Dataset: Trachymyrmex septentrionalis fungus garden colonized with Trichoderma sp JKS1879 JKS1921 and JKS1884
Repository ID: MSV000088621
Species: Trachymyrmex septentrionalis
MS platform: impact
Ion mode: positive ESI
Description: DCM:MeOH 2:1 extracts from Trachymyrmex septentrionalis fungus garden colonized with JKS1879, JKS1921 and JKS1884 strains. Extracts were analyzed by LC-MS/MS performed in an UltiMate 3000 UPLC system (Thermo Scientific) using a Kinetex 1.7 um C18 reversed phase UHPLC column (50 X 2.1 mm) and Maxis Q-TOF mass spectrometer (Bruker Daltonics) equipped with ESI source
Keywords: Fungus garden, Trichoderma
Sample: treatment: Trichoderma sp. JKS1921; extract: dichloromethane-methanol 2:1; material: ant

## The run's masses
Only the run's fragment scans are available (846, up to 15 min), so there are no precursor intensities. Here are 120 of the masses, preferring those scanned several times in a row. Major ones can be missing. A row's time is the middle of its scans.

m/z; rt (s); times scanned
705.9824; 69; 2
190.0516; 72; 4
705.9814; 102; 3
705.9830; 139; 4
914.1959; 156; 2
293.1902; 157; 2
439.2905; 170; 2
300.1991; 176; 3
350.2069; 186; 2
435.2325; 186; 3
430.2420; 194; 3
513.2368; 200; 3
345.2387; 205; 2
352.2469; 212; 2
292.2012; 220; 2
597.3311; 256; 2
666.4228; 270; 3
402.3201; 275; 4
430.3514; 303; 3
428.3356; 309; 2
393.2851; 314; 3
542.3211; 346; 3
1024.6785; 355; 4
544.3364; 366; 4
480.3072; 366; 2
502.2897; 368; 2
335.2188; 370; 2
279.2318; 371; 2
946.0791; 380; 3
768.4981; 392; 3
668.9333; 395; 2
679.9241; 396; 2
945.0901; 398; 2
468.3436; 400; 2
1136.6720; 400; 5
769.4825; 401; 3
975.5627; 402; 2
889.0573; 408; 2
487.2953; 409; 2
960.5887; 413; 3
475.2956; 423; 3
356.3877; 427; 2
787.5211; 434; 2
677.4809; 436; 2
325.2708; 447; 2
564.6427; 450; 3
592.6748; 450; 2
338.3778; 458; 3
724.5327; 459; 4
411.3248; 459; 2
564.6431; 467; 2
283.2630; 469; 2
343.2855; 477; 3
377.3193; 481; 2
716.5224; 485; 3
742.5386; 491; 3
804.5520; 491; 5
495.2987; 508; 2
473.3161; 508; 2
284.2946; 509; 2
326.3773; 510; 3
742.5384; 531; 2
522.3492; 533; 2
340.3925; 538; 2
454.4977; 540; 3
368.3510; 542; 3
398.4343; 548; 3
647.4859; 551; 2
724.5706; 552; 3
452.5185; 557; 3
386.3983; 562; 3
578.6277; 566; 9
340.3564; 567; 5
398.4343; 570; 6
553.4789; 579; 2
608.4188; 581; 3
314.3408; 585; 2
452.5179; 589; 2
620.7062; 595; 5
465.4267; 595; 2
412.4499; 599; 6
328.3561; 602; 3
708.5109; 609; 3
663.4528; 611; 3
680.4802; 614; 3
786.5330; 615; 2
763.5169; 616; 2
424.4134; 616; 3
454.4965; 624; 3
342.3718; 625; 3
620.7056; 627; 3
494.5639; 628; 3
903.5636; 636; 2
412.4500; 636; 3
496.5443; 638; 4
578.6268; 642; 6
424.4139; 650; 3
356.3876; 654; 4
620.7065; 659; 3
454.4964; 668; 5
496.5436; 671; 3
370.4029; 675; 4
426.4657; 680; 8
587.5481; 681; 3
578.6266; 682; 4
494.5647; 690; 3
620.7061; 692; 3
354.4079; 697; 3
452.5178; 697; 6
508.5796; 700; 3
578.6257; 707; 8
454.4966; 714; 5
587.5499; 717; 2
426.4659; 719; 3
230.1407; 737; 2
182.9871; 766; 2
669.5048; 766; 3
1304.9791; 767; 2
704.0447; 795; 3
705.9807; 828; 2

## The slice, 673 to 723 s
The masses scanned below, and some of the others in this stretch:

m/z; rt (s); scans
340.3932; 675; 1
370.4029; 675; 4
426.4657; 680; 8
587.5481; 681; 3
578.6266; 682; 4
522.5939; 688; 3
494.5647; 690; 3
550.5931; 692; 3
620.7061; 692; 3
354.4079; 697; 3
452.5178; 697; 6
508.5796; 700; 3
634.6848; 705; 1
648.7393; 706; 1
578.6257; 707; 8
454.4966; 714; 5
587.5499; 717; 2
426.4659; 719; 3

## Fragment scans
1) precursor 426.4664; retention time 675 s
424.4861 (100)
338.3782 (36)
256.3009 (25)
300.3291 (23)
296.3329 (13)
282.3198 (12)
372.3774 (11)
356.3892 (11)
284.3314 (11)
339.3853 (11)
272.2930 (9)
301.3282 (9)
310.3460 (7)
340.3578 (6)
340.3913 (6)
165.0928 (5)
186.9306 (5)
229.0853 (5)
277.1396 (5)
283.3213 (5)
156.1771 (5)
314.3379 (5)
Tentative composition C28H60NO+. This scan alone may not settle the call.
Peaks: m/z 256.3009 C17H38N+; m/z 284.3314 C19H42N+; m/z 296.3329 C20H42N+; m/z 300.3291 C19H42NO+; m/z 338.3782 C23H48N+ loss of C5H12O; m/z 340.3578 C22H46NO+ loss of C6H14; m/z 356.3892 C23H50NO+ loss of C5H10

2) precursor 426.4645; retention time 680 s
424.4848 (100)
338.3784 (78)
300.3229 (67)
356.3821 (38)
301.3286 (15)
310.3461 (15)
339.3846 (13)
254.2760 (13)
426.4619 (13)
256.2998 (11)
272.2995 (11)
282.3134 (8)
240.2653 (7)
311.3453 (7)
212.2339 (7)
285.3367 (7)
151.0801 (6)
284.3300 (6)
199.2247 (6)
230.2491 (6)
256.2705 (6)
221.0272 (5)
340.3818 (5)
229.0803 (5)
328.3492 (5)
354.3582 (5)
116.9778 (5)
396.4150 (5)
Tentative composition C28H60NO+. This scan alone may not settle the call. Much of the strong signal is not assigned to this ion.

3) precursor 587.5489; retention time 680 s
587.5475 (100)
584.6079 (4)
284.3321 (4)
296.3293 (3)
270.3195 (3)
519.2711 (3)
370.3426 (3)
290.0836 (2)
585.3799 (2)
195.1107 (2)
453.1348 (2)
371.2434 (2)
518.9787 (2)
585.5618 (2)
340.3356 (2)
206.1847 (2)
Tentative composition C36H72N2NaO2+. This ion alone may not settle the call.

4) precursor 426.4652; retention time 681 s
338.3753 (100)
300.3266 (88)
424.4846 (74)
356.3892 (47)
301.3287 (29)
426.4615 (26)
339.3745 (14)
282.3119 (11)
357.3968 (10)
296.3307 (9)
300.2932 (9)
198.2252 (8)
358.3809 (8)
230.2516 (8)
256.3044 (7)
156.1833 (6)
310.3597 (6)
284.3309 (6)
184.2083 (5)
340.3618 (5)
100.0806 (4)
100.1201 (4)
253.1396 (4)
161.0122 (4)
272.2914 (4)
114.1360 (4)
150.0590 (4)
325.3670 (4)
Tentative composition C28H60NO+. This scan alone may not settle the call.

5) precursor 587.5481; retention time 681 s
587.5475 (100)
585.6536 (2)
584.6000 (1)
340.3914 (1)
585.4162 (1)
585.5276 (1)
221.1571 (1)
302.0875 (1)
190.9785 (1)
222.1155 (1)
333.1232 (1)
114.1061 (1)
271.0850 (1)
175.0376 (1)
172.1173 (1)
Ion formula C36H72N2NaO2+; adduct and structure open. This ion alone may not settle the call.

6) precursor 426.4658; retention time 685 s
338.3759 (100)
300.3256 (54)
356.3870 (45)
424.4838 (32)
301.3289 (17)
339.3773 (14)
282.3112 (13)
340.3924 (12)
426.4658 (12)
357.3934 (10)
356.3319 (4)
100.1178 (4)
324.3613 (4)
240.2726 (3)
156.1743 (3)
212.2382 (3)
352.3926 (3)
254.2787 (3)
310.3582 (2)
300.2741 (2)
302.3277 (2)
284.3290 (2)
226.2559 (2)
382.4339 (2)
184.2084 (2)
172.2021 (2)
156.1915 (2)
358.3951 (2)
Tentative composition C28H60NO+. This scan alone may not settle the call.

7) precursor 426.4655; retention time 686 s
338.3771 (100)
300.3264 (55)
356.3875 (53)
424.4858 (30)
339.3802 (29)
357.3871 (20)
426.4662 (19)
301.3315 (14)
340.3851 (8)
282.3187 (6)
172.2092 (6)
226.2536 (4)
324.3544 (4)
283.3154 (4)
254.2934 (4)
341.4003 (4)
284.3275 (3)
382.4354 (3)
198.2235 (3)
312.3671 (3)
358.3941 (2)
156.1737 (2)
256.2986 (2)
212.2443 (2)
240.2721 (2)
Tentative composition C28H60NO+. This scan alone may not settle the call.

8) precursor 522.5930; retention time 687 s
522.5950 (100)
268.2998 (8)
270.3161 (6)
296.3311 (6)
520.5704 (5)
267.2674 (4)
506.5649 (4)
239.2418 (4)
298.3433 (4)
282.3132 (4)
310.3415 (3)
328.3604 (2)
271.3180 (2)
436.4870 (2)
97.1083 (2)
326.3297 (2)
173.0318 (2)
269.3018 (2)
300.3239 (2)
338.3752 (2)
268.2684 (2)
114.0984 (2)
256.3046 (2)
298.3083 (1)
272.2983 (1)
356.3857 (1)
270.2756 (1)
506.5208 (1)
Ranked ion formulas (unconfirmed): C36H76N+ 0.14. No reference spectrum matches.

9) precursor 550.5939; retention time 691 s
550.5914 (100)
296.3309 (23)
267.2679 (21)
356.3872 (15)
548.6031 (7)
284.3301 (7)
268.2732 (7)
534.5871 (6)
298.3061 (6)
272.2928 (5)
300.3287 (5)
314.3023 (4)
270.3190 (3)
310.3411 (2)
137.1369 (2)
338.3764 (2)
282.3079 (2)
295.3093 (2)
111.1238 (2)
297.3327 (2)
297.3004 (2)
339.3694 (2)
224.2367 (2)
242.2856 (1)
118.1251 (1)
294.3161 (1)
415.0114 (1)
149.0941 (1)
Tentative composition C37H76NO+. This scan alone may not settle the call.

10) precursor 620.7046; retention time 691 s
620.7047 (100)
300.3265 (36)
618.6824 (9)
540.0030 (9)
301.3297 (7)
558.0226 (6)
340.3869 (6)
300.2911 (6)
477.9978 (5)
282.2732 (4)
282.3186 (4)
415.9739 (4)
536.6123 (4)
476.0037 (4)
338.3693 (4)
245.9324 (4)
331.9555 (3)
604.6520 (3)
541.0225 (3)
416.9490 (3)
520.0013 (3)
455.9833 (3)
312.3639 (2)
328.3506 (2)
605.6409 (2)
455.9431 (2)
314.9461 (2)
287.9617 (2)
Reads as inorganic or metal-containing ion. This scan alone may not settle the call.

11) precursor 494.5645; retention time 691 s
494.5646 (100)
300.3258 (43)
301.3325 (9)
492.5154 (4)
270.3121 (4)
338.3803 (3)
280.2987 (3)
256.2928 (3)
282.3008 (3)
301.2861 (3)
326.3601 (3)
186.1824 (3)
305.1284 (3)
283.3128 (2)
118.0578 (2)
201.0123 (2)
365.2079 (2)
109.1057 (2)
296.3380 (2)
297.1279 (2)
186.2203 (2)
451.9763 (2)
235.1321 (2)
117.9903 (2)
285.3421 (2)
Tentative composition C34H72N+. This scan alone may not settle the call.

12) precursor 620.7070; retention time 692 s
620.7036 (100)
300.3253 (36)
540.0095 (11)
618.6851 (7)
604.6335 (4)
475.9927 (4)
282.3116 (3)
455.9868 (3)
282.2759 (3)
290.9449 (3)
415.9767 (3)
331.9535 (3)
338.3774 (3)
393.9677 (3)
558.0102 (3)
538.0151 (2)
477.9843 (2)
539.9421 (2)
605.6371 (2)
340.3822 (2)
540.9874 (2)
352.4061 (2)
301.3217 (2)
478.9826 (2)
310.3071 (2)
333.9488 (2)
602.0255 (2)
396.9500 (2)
Reads as inorganic or metal-containing ion. This scan alone may not settle the call.

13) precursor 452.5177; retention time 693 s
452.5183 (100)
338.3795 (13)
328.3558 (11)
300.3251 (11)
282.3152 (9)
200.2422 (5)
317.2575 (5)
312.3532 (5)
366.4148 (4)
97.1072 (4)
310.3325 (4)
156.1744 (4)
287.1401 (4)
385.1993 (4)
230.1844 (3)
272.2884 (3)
Tentative composition C31H66N+.

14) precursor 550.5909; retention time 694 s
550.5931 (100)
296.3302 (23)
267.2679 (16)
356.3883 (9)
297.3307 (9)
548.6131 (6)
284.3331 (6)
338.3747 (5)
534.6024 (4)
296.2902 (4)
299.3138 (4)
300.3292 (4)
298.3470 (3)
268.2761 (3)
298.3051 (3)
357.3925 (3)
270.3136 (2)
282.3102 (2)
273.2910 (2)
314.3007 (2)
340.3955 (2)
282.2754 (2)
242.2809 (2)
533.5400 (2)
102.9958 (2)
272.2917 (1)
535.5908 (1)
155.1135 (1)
Tentative composition C37H76NO+. This scan alone may not settle the call.

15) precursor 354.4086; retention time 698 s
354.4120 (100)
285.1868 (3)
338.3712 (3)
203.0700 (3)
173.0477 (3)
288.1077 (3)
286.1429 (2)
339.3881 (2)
Tentative composition C24H52N+.

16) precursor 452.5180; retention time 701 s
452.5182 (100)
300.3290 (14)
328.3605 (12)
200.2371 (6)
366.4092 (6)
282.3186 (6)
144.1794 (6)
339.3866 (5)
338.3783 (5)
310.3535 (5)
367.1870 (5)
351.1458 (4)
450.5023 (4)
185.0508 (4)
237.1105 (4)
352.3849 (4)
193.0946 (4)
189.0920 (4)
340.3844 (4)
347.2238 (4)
Tentative composition C31H66N+. This scan alone may not settle the call.

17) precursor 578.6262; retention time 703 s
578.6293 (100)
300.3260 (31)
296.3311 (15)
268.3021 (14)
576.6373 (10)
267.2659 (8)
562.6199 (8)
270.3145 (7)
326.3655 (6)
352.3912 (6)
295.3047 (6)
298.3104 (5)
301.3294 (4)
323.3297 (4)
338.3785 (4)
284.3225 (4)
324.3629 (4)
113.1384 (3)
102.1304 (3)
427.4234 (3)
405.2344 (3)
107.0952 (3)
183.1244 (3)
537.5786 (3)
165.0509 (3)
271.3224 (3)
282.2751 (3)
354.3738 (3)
Ranked ion formulas (unconfirmed): C39H80NO+ 0.16. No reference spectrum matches.

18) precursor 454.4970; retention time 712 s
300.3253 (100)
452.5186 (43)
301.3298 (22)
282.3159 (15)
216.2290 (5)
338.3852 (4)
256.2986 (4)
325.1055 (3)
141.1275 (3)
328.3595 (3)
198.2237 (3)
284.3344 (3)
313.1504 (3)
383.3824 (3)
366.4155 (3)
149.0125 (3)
Tentative composition C30H64NO+. This scan alone may not settle the call.

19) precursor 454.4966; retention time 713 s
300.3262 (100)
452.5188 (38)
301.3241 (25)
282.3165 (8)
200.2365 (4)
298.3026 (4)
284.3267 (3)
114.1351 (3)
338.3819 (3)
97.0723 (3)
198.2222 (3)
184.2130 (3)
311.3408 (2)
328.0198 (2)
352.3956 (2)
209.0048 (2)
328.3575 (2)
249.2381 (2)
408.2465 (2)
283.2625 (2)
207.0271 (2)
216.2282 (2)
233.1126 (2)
Tentative composition C30H64NO+.
Peaks: m/z 282.3165 C19H40N+; m/z 300.3262 C19H42NO+

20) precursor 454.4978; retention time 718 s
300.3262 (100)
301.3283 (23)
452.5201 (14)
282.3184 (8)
Tentative composition C30H64NO+.
Peaks: m/z 282.3184 C19H40N+; m/z 300.3262 C19H42NO+

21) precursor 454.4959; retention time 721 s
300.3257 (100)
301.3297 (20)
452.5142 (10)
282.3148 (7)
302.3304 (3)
Tentative composition C30H64NO+.
Peaks: m/z 300.3257 C19H42NO+

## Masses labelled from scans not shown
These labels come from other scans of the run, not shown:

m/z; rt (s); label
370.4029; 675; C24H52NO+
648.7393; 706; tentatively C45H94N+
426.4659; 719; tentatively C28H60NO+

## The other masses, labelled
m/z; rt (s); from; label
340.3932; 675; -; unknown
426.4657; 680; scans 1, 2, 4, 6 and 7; tentatively C28H60NO+
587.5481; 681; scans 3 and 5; tentatively C36H72N2NaO2+
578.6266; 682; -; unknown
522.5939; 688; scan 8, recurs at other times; unknown (perhaps background, or a peak's tail)
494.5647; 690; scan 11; tentatively C34H72N+
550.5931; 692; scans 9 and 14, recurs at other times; tentatively C37H76NO+ (perhaps background, or a peak's tail)
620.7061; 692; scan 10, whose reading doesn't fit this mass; unknown
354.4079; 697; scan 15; tentatively C24H52N+
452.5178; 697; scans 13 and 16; tentatively C31H66N+
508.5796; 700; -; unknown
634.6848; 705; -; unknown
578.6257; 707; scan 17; unknown
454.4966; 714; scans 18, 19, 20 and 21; tentatively C30H64NO+
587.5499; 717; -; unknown